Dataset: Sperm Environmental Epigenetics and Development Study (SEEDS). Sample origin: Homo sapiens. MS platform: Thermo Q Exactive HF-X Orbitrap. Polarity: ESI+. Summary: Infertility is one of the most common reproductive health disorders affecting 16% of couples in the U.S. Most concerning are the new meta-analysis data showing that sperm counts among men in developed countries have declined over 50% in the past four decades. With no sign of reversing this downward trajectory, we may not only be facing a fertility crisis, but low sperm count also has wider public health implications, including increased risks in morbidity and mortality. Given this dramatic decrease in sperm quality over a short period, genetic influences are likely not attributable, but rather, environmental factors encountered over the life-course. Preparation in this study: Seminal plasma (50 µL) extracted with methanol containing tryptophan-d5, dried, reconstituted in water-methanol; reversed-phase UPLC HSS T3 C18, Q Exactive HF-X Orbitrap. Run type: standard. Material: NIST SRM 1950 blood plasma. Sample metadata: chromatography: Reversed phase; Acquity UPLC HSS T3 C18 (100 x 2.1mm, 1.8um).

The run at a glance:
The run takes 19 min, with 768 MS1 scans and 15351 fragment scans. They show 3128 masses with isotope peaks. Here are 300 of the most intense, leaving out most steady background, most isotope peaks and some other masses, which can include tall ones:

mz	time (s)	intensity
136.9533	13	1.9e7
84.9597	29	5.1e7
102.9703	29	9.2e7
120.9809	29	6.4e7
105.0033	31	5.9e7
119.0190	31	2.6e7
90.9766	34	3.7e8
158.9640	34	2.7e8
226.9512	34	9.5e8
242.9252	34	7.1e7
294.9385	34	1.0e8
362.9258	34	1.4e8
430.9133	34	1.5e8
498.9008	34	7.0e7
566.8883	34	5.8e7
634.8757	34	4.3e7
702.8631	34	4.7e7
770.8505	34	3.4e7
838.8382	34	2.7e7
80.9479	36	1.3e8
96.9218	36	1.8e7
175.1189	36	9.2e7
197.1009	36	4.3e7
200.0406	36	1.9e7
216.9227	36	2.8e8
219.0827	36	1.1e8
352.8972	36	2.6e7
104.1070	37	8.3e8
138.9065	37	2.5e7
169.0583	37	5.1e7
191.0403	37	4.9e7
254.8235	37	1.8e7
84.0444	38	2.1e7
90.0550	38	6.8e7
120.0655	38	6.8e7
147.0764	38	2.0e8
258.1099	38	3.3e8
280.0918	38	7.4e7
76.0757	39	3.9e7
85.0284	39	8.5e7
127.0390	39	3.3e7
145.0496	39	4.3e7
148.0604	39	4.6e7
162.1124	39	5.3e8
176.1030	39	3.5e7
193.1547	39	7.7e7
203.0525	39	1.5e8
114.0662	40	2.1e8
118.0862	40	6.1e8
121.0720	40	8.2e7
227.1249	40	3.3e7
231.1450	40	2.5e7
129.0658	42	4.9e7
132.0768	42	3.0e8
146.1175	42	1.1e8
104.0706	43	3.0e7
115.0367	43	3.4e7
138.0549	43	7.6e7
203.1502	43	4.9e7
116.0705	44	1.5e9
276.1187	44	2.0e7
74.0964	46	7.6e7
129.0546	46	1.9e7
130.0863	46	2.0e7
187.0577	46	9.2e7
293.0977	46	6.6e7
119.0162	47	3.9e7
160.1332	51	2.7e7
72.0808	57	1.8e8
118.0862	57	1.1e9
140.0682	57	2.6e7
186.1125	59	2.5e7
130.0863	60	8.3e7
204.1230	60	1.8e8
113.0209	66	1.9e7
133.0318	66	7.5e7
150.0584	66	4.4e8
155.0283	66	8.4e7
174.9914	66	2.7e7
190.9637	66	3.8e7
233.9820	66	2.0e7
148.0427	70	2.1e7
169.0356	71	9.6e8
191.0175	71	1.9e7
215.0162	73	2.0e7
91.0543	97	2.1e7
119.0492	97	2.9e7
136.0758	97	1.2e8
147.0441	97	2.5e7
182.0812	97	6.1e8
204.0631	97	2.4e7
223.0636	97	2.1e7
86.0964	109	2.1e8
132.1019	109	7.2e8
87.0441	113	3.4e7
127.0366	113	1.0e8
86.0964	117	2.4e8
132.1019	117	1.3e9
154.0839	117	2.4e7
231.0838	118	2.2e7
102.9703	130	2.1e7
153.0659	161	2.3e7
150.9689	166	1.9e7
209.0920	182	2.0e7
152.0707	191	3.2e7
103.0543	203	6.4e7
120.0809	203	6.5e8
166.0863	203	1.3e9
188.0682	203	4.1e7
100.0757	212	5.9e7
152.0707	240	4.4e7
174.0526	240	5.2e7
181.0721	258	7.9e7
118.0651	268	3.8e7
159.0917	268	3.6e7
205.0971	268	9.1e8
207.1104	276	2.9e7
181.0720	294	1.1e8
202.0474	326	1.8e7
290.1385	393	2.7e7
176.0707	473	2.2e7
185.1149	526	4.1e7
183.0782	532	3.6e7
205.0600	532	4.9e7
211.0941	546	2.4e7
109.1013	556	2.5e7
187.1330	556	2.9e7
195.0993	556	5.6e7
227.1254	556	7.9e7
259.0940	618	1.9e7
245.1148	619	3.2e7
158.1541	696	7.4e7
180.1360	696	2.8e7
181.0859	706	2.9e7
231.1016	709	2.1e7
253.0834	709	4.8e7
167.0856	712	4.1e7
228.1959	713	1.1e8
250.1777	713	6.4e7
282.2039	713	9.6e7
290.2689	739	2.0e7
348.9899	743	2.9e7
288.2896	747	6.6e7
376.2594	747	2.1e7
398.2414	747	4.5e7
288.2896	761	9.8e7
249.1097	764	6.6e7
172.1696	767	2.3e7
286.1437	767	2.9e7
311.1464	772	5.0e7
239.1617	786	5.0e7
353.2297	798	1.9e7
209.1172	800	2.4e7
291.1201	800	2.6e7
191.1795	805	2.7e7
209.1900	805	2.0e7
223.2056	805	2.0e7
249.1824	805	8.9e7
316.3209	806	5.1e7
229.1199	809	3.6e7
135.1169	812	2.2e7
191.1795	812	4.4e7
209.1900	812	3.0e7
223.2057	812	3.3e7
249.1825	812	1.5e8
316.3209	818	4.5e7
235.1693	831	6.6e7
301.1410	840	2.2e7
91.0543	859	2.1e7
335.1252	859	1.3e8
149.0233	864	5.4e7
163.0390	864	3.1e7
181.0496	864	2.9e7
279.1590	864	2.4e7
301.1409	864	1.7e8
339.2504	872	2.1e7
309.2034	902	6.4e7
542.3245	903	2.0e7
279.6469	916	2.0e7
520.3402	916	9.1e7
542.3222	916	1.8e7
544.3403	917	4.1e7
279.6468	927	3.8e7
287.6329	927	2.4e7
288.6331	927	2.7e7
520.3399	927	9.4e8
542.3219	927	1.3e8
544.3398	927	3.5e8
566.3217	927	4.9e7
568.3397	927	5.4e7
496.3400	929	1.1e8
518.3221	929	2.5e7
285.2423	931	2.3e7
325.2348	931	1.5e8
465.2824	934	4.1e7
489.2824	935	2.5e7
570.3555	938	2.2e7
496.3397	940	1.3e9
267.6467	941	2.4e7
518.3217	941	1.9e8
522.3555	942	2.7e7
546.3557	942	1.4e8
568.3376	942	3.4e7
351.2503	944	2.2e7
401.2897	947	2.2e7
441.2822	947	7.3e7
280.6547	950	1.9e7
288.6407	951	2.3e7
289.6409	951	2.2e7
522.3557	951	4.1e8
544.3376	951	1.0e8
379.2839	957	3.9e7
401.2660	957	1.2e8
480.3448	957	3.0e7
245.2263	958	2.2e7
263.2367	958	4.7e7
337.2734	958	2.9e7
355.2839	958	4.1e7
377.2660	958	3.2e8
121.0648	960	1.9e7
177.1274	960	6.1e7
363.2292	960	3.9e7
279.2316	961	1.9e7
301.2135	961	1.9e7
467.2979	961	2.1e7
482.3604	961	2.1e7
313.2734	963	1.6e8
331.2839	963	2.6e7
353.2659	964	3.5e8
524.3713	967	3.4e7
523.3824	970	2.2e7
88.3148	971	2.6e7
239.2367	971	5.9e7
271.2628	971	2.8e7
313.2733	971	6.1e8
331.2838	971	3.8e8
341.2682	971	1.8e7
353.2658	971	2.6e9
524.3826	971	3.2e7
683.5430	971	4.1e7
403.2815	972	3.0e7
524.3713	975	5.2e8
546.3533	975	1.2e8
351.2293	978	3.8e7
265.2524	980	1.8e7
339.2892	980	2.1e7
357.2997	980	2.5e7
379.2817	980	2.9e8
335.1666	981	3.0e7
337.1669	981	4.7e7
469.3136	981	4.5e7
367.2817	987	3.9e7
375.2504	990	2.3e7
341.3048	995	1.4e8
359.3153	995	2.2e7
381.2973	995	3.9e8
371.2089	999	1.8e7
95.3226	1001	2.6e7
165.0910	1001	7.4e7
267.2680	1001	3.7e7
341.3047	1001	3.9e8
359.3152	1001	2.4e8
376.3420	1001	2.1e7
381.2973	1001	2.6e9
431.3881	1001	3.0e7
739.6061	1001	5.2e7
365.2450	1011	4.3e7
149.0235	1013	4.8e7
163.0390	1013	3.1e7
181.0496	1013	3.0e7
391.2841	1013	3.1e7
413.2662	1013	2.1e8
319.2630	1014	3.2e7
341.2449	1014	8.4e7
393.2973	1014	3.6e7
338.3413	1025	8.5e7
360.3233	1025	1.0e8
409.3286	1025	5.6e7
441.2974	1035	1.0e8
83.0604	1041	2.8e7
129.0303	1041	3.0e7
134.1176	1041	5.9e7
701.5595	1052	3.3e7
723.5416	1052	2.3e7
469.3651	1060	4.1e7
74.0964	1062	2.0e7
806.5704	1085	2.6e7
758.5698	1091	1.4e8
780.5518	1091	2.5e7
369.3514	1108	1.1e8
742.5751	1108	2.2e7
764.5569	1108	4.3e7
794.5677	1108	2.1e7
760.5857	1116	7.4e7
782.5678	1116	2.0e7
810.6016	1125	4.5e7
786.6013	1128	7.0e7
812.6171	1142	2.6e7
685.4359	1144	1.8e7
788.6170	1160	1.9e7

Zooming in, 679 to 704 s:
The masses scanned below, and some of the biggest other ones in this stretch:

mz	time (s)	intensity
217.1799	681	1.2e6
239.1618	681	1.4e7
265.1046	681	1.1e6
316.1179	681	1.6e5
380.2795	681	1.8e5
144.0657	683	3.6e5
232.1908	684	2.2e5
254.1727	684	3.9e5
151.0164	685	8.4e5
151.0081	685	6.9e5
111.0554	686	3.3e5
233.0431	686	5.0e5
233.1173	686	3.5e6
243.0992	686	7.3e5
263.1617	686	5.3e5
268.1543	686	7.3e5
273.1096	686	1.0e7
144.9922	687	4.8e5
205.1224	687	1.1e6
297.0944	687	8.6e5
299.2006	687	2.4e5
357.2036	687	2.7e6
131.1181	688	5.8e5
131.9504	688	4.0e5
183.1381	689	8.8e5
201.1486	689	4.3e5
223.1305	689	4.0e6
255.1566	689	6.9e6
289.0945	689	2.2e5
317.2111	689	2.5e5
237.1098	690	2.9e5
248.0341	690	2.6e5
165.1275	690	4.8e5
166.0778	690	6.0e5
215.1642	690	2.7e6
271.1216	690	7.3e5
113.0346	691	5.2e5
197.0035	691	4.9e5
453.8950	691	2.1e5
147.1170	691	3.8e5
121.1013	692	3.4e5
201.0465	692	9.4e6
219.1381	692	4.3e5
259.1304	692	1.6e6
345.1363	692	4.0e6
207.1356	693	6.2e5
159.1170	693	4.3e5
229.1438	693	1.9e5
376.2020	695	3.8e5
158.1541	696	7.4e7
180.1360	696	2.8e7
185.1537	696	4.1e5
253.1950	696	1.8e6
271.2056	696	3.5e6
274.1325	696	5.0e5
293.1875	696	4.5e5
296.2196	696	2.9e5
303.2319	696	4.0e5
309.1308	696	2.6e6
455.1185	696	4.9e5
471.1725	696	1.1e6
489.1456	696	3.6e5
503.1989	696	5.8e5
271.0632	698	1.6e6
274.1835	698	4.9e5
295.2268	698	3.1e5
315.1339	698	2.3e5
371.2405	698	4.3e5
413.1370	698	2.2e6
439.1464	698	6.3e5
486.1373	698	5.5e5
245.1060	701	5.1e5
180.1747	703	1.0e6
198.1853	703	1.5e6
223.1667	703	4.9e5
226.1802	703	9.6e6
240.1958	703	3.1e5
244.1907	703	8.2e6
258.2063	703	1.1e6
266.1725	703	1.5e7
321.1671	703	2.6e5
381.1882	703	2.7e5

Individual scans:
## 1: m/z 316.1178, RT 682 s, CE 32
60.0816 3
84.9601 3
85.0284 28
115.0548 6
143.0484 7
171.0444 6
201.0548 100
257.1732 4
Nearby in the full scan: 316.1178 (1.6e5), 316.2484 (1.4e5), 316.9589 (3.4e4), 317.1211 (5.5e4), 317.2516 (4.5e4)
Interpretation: The ion is C17H18NO5+. (p = 1.00).
Assigned peaks: 85.0284: C4H5O2+; 115.0548: C9H7+; 143.0484: C10H7O+ loss of C7H11NO4; 171.0444: C11H7O2+ loss of C6H11NO3; 201.0548: C12H9O3+ loss of C5H9NO2

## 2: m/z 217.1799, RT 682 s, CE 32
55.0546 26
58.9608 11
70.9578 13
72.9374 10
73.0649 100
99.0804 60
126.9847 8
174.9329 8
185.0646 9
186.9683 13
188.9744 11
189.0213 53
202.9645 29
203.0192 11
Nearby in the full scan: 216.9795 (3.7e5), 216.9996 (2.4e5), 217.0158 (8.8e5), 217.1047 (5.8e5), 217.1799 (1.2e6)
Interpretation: C12H25O3+; most likely C12H24O3 as [M+H]+. No structure assigned. (p = 0.91).
Assigned peaks: 55.0546: C4H7+ loss of C8H18O3; 73.0649: C4H9O+ loss of C8H16O2; 99.0804: C6H11O+ loss of C6H14O2

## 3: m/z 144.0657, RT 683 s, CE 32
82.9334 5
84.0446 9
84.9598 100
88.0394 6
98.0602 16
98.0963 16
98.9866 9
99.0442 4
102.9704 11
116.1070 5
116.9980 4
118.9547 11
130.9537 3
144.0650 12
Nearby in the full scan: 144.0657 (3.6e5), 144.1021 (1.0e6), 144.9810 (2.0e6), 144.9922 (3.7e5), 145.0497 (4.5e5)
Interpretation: Tentative composition C6H10NO3+. This spectrum alone may not be enough to confirm it. Some main peaks are unassigned, so the spectrum may be mixed. The spectrum may be mixed.

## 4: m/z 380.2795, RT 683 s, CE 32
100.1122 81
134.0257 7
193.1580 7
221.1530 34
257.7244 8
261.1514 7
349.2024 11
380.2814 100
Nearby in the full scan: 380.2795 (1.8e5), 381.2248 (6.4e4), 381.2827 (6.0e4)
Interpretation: The ion is C22H38NO4+. (p = 0.92).
Assigned peaks: 100.1122: C6H14N+; 193.1580: C13H21O+ loss of C9H17NO3; 221.1530: C14H21O2+ loss of C8H17NO2; 380.2814: C22H38NO4+ (precursor)

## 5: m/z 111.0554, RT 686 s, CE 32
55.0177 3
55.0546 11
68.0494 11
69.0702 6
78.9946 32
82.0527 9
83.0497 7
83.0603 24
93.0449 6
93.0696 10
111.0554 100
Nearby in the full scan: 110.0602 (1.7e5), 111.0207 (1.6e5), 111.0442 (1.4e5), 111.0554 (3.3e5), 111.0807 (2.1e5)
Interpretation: C5H7N2O+; most likely C5H6N2O as [M+H]+. No structure assigned. (p = 0.85) The spectrum may be mixed.
Assigned peaks: 55.0177: C3H3O+ loss of C2H4N2; 55.0546: C4H7+ loss of CN2O; 68.0494: C4H6N+ loss of HNCO; 83.0603: C4H7N2+ loss of CO; 93.0449: C5H5N2+ loss of H2O; 111.0554: C5H7N2O+ (precursor)
Chance of each structure for C5H6N2O [M+H]+: Imidazole-4-acetaldehyde, O=CCc1c[nH]cn1 44%; none of these 56%

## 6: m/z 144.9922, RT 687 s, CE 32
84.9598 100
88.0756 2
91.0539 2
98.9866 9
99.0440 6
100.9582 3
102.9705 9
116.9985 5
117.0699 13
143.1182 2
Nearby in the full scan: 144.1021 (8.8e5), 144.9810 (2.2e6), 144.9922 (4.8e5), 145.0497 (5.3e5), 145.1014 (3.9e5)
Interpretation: No formula scored well. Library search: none. The spectrum may be mixed.

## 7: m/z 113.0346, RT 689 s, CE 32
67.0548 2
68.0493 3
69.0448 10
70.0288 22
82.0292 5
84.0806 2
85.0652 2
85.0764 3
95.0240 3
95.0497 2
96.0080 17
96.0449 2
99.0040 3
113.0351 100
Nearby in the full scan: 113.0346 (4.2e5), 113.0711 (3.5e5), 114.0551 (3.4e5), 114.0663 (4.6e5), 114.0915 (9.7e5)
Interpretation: Tentatively Uracil, O=c1cc[nH]c(=O)[nH]1 (C4H4N2O2, [M+H]+). (p = 0.64) The spectrum may be mixed.
Assigned peaks: 69.0448: C3H5N2+ loss of CO2; 70.0288: C3H4NO+ loss of HNCO; 95.0240: C4H3N2O+ loss of H2O; 96.0080: C4H2NO2+ loss of NH3; 113.0351: C4H5N2O2+ (precursor)
Chance of each structure for C4H4N2O2 [M+H]+: Uracil, O=c1cc[nH]c(=O)[nH]1 64%; none of these 36%

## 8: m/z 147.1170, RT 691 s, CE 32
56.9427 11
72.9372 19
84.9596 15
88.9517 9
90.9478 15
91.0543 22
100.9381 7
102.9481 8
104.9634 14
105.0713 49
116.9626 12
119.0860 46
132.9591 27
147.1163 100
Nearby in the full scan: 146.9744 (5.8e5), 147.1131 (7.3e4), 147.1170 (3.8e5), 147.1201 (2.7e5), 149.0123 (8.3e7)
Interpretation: Tentative composition C11H15+. The spectrum may be mixed.

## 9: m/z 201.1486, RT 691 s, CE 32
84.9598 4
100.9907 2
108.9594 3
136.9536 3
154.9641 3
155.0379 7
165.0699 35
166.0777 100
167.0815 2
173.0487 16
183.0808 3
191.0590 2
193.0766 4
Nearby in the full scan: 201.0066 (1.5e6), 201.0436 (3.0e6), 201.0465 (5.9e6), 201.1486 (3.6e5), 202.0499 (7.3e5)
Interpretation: The ion is C11H21O3+. Another ion of the same compound would help confirm this. Some main peaks are unassigned, so the spectrum may be mixed. The spectrum may be mixed.

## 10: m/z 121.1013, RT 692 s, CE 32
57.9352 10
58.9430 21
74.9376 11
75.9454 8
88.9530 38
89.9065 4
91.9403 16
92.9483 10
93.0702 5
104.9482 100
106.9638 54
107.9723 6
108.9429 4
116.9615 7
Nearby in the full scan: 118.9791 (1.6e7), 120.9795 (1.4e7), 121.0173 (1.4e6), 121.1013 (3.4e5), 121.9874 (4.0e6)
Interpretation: Reads as inorganic or metal-containing ion. (p = 0.80) The spectrum may be mixed.

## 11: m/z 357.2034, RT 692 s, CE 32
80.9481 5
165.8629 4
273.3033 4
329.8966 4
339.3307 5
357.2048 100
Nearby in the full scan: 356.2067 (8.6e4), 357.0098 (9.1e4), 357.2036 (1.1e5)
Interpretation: Tentative composition C20H30NaO4+. Another ion of the same compound would help confirm this.

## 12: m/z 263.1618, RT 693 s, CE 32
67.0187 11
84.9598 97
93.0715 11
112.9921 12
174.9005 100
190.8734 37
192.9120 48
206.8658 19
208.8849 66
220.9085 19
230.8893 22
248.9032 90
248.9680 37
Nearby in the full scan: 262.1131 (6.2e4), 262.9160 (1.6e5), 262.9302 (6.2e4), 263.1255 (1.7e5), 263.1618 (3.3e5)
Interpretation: Reads as inorganic or metal-containing ion. (p = 0.80) The spectrum may be mixed.

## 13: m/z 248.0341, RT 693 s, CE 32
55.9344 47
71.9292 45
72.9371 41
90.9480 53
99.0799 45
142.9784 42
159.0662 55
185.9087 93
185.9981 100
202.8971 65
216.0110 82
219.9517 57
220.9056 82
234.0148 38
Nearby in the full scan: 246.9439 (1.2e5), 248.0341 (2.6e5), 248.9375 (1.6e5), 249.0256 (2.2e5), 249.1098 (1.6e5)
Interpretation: Reads as inorganic or metal-containing ion. (p = 0.80)

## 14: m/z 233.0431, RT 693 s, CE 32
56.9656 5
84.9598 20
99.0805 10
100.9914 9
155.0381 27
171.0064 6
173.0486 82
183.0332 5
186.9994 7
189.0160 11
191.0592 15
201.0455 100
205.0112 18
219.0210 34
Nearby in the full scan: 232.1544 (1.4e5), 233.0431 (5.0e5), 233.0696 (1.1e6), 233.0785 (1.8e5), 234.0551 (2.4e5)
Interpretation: No formula scored well. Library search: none. The spectrum may be mixed.

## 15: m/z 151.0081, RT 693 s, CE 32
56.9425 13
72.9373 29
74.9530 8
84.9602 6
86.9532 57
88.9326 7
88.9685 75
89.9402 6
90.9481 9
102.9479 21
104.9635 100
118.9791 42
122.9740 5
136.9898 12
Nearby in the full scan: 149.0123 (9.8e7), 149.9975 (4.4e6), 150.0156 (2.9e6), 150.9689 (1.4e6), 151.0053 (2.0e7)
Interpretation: Reads as inorganic or metal-containing ion. (p = 0.80)

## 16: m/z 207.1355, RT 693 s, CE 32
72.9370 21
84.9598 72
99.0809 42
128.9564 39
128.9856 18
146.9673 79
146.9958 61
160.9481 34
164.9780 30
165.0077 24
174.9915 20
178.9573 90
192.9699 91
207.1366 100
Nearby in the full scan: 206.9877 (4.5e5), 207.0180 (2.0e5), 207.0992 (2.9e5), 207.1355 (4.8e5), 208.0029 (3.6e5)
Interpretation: Tentative composition C11H20NaO2+. Another ion of the same compound would help confirm this. Some main peaks are unassigned, so the spectrum may be mixed. The spectrum may be mixed.

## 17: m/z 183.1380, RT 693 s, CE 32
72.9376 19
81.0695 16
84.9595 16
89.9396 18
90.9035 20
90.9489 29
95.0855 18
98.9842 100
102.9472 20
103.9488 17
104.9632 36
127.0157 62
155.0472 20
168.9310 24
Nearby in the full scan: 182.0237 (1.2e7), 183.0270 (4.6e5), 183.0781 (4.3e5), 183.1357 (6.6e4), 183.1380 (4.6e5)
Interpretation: The ion is C11H19O2+. A better scan would help confirm this. Some main peaks are unassigned, so the spectrum may be mixed. The spectrum may be mixed.

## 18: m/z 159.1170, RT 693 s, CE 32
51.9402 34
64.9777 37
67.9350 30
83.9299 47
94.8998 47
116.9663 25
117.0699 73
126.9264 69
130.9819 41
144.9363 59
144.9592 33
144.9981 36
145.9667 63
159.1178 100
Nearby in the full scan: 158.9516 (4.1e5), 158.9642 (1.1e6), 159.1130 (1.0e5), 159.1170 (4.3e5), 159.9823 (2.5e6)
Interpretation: The ion is C12H15+. Possibly formed in the source. Some main peaks are unassigned, so the spectrum may be mixed. The spectrum may be mixed.

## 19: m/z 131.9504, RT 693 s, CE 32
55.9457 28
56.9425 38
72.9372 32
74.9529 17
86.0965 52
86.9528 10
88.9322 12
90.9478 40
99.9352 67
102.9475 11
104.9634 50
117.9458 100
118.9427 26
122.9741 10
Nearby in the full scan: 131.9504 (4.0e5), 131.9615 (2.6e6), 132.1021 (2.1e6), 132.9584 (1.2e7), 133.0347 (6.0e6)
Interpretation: Reads as inorganic or metal-containing ion. (p = 0.80) The spectrum may be mixed.

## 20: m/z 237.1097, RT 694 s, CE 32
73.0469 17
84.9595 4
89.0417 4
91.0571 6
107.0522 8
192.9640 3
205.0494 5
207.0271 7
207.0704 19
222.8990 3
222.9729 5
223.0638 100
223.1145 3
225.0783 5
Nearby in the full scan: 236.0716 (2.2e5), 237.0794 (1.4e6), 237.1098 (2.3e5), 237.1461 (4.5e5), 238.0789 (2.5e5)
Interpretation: Reads as siloxane background ion. (p = 0.95) The spectrum may be mixed.

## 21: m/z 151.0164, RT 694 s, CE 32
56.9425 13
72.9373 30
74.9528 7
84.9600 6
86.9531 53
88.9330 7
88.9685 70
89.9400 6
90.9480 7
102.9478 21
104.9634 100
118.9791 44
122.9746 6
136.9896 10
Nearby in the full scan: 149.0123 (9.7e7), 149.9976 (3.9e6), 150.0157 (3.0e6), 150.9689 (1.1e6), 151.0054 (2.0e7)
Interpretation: Reads as inorganic or metal-containing ion. (p = 0.80) The spectrum may be mixed.

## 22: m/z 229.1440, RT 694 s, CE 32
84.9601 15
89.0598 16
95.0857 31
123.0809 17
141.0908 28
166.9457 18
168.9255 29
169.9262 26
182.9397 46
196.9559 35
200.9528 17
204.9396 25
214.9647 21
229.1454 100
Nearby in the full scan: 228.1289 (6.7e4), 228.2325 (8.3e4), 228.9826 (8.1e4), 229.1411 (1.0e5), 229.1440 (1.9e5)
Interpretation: Low-mass fragments fit 141.0908 C8H13O2+, 123.0809 C8H11O+, 95.0857 C7H11+, 89.0598 C4H9O2+. Possible markers: 89.0598 (polyethylene glycol unit). No formula scored well. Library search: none. The spectrum may be mixed.

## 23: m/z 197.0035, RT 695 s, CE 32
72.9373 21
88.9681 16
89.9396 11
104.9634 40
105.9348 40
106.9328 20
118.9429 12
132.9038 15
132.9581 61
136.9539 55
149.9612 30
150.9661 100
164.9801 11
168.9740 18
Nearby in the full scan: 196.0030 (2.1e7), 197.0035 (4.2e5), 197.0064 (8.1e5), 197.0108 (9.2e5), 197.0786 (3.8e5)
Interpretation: Reads as inorganic or metal-containing ion. (p = 0.80) The spectrum may be mixed.

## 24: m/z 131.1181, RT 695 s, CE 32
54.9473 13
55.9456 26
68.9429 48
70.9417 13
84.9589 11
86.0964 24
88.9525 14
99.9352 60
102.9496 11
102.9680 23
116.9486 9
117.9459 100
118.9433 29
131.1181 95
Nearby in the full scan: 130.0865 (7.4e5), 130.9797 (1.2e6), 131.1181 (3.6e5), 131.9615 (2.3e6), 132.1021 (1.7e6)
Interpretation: Reads as inorganic or metal-containing ion. (p = 0.80) The spectrum may be mixed.

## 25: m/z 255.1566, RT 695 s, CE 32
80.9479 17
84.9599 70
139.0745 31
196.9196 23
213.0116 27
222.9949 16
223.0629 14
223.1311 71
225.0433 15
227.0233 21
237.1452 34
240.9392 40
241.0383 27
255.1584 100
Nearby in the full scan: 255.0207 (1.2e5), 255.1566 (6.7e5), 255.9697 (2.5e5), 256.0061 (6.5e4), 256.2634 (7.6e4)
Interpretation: Neutral losses: H2O to 237.1452, CH4O to 223.1311. No formula scored well. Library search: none.

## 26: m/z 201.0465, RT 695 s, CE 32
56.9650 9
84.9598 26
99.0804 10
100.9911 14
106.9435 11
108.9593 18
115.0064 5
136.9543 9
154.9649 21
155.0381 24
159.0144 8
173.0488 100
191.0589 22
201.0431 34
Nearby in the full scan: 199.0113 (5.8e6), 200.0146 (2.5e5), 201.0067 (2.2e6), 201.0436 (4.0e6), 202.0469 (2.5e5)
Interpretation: The ion is C13H10Cl+. A better scan would help confirm this.

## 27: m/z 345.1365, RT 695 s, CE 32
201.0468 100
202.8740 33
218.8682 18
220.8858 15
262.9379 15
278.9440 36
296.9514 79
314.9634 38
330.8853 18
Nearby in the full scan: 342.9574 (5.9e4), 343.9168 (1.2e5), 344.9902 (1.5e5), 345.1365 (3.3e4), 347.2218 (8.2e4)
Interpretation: The ion is C19H22ClN2O2+. A better scan would help confirm this. Some main peaks are unassigned, so the spectrum may be mixed. The spectrum may be mixed.

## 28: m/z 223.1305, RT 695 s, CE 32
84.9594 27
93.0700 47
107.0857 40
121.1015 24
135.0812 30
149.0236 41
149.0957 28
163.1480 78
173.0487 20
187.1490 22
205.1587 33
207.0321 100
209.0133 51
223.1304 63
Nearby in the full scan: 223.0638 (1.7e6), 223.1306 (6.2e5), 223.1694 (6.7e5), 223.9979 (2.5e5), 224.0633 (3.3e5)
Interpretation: Reads as siloxane background ion. A better scan would help confirm this. (p = 0.93) The spectrum may be mixed.

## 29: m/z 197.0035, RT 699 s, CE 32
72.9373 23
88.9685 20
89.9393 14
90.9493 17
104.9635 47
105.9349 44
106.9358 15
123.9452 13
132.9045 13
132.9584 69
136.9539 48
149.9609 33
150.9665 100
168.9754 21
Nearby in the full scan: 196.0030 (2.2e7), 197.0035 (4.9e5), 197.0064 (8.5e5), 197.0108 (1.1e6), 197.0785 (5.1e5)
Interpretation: Reads as inorganic or metal-containing ion. (p = 0.80) The spectrum may be mixed.

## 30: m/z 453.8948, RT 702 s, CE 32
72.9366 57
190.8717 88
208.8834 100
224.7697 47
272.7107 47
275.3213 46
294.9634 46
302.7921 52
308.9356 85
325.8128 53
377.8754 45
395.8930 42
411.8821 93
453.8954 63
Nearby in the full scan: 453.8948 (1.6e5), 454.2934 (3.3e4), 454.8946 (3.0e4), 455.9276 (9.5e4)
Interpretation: Reads as inorganic or metal-containing ion. (p = 0.65)

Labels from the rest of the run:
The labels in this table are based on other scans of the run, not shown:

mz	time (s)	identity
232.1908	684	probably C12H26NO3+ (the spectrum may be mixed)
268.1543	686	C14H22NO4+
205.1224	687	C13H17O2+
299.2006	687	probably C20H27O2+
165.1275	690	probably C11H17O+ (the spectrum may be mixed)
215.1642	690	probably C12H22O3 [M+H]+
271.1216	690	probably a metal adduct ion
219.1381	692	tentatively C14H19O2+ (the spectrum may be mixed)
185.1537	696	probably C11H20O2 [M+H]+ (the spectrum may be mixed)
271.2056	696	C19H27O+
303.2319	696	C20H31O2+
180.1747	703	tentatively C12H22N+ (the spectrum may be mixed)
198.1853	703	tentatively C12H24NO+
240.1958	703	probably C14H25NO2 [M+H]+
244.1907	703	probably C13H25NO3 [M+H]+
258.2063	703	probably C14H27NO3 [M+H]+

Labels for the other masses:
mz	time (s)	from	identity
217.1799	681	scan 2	probably C12H24O3 [M+H]+
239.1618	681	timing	probably [M+Na]+ of the molecule that gives 217.1799 (C12H24O3)
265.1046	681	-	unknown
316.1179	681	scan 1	C17H18NO5+
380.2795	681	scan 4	C22H38NO4+
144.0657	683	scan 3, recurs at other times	tentatively C6H10NO3+ (the spectrum may be mixed) (perhaps background, or a peak's tail)
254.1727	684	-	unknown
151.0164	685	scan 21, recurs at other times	probably an inorganic or metal-containing ion (perhaps background, or a peak's tail)
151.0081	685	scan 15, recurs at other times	probably an inorganic or metal-containing ion (perhaps background, or a peak's tail)
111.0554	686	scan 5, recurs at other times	probably C5H6N2O [M+H]+ (the spectrum may be mixed) (perhaps background, or a peak's tail)
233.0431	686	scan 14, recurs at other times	unknown (perhaps background, or a peak's tail)
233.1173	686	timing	probably [M+H-H2O]+ of the molecule that gives 268.1543 (C14H18O4)
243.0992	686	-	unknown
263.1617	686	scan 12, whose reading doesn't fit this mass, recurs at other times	unknown (perhaps background, or a peak's tail)
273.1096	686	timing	probably [M+Na]+ of the molecule that gives 268.1543 (C14H18O4)
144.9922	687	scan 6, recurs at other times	unknown (perhaps background, or a peak's tail)
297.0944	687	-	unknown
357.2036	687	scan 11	tentatively C20H30NaO4+
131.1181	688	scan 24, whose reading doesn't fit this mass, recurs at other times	unknown (perhaps background, or a peak's tail)
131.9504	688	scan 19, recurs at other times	probably an inorganic or metal-containing ion (perhaps background, or a peak's tail)
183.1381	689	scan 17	probably C11H19O2+ (the spectrum may be mixed)
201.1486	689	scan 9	probably C11H21O3+ (the spectrum may be mixed)
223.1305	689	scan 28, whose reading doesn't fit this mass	unknown
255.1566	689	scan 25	unknown
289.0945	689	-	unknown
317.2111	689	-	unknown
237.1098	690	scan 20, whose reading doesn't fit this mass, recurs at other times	unknown (perhaps background, or a peak's tail)
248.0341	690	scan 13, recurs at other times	probably an inorganic or metal-containing ion (perhaps background, or a peak's tail)
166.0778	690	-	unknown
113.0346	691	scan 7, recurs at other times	tentatively Uracil, C4H4N2O2 [M+H]+ (the spectrum may be mixed) (perhaps background, or a peak's tail)
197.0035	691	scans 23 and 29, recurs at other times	probably an inorganic or metal-containing ion (perhaps background, or a peak's tail)
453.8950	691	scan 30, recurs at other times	probably an inorganic or metal-containing ion (perhaps background, or a peak's tail)
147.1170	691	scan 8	tentatively C11H15+ (the spectrum may be mixed)
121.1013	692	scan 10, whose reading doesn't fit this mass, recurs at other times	unknown (perhaps background, or a peak's tail)
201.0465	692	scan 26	probably C13H10Cl+
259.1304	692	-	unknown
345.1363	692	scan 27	probably C19H22ClN2O2+ (the spectrum may be mixed)
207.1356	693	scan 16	tentatively C11H20NaO2+ (the spectrum may be mixed)
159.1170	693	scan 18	probably C12H15+ (the spectrum may be mixed)
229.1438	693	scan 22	unknown
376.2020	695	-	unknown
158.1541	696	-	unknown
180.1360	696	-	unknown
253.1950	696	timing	probably [M+H-H2O]+ of the molecule that gives 271.2056 (C19H26O)
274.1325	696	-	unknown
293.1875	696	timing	probably [M+Na]+ of the molecule that gives 271.2056 (C19H26O)
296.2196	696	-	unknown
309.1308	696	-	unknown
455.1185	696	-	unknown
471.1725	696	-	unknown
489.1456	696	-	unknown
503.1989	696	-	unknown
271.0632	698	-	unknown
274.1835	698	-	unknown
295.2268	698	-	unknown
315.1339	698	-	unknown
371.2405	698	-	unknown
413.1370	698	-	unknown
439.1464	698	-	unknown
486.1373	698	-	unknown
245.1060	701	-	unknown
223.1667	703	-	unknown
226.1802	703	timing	probably [M+H-H2O]+ of the molecule that gives 244.1907 (C13H25NO3)
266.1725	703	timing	probably [M+Na]+ of the molecule that gives 244.1907 (C13H25NO3)
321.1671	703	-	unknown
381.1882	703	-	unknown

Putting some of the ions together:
- At 681 s, 2 masses probably come from one molecule, C12H24O3: 217.1799 [M+H]+ and 239.1618 [M+Na]+.
- At 686 s, 3 masses probably come from one molecule, C14H18O4: 268.1543 [M+NH4]+, 273.1096 [M+Na]+ and 233.1173 [M+H-H2O]+.
- At 696 s, 3 masses probably come from one molecule, C19H26O: 271.2056 [M+H]+, 293.1875 [M+Na]+ and 253.1950 [M+H-H2O]+.
- At 703 s, 3 masses probably come from one molecule, C13H25NO3: 244.1907 [M+H]+, 266.1725 [M+Na]+ and 226.1802 [M+H-H2O]+.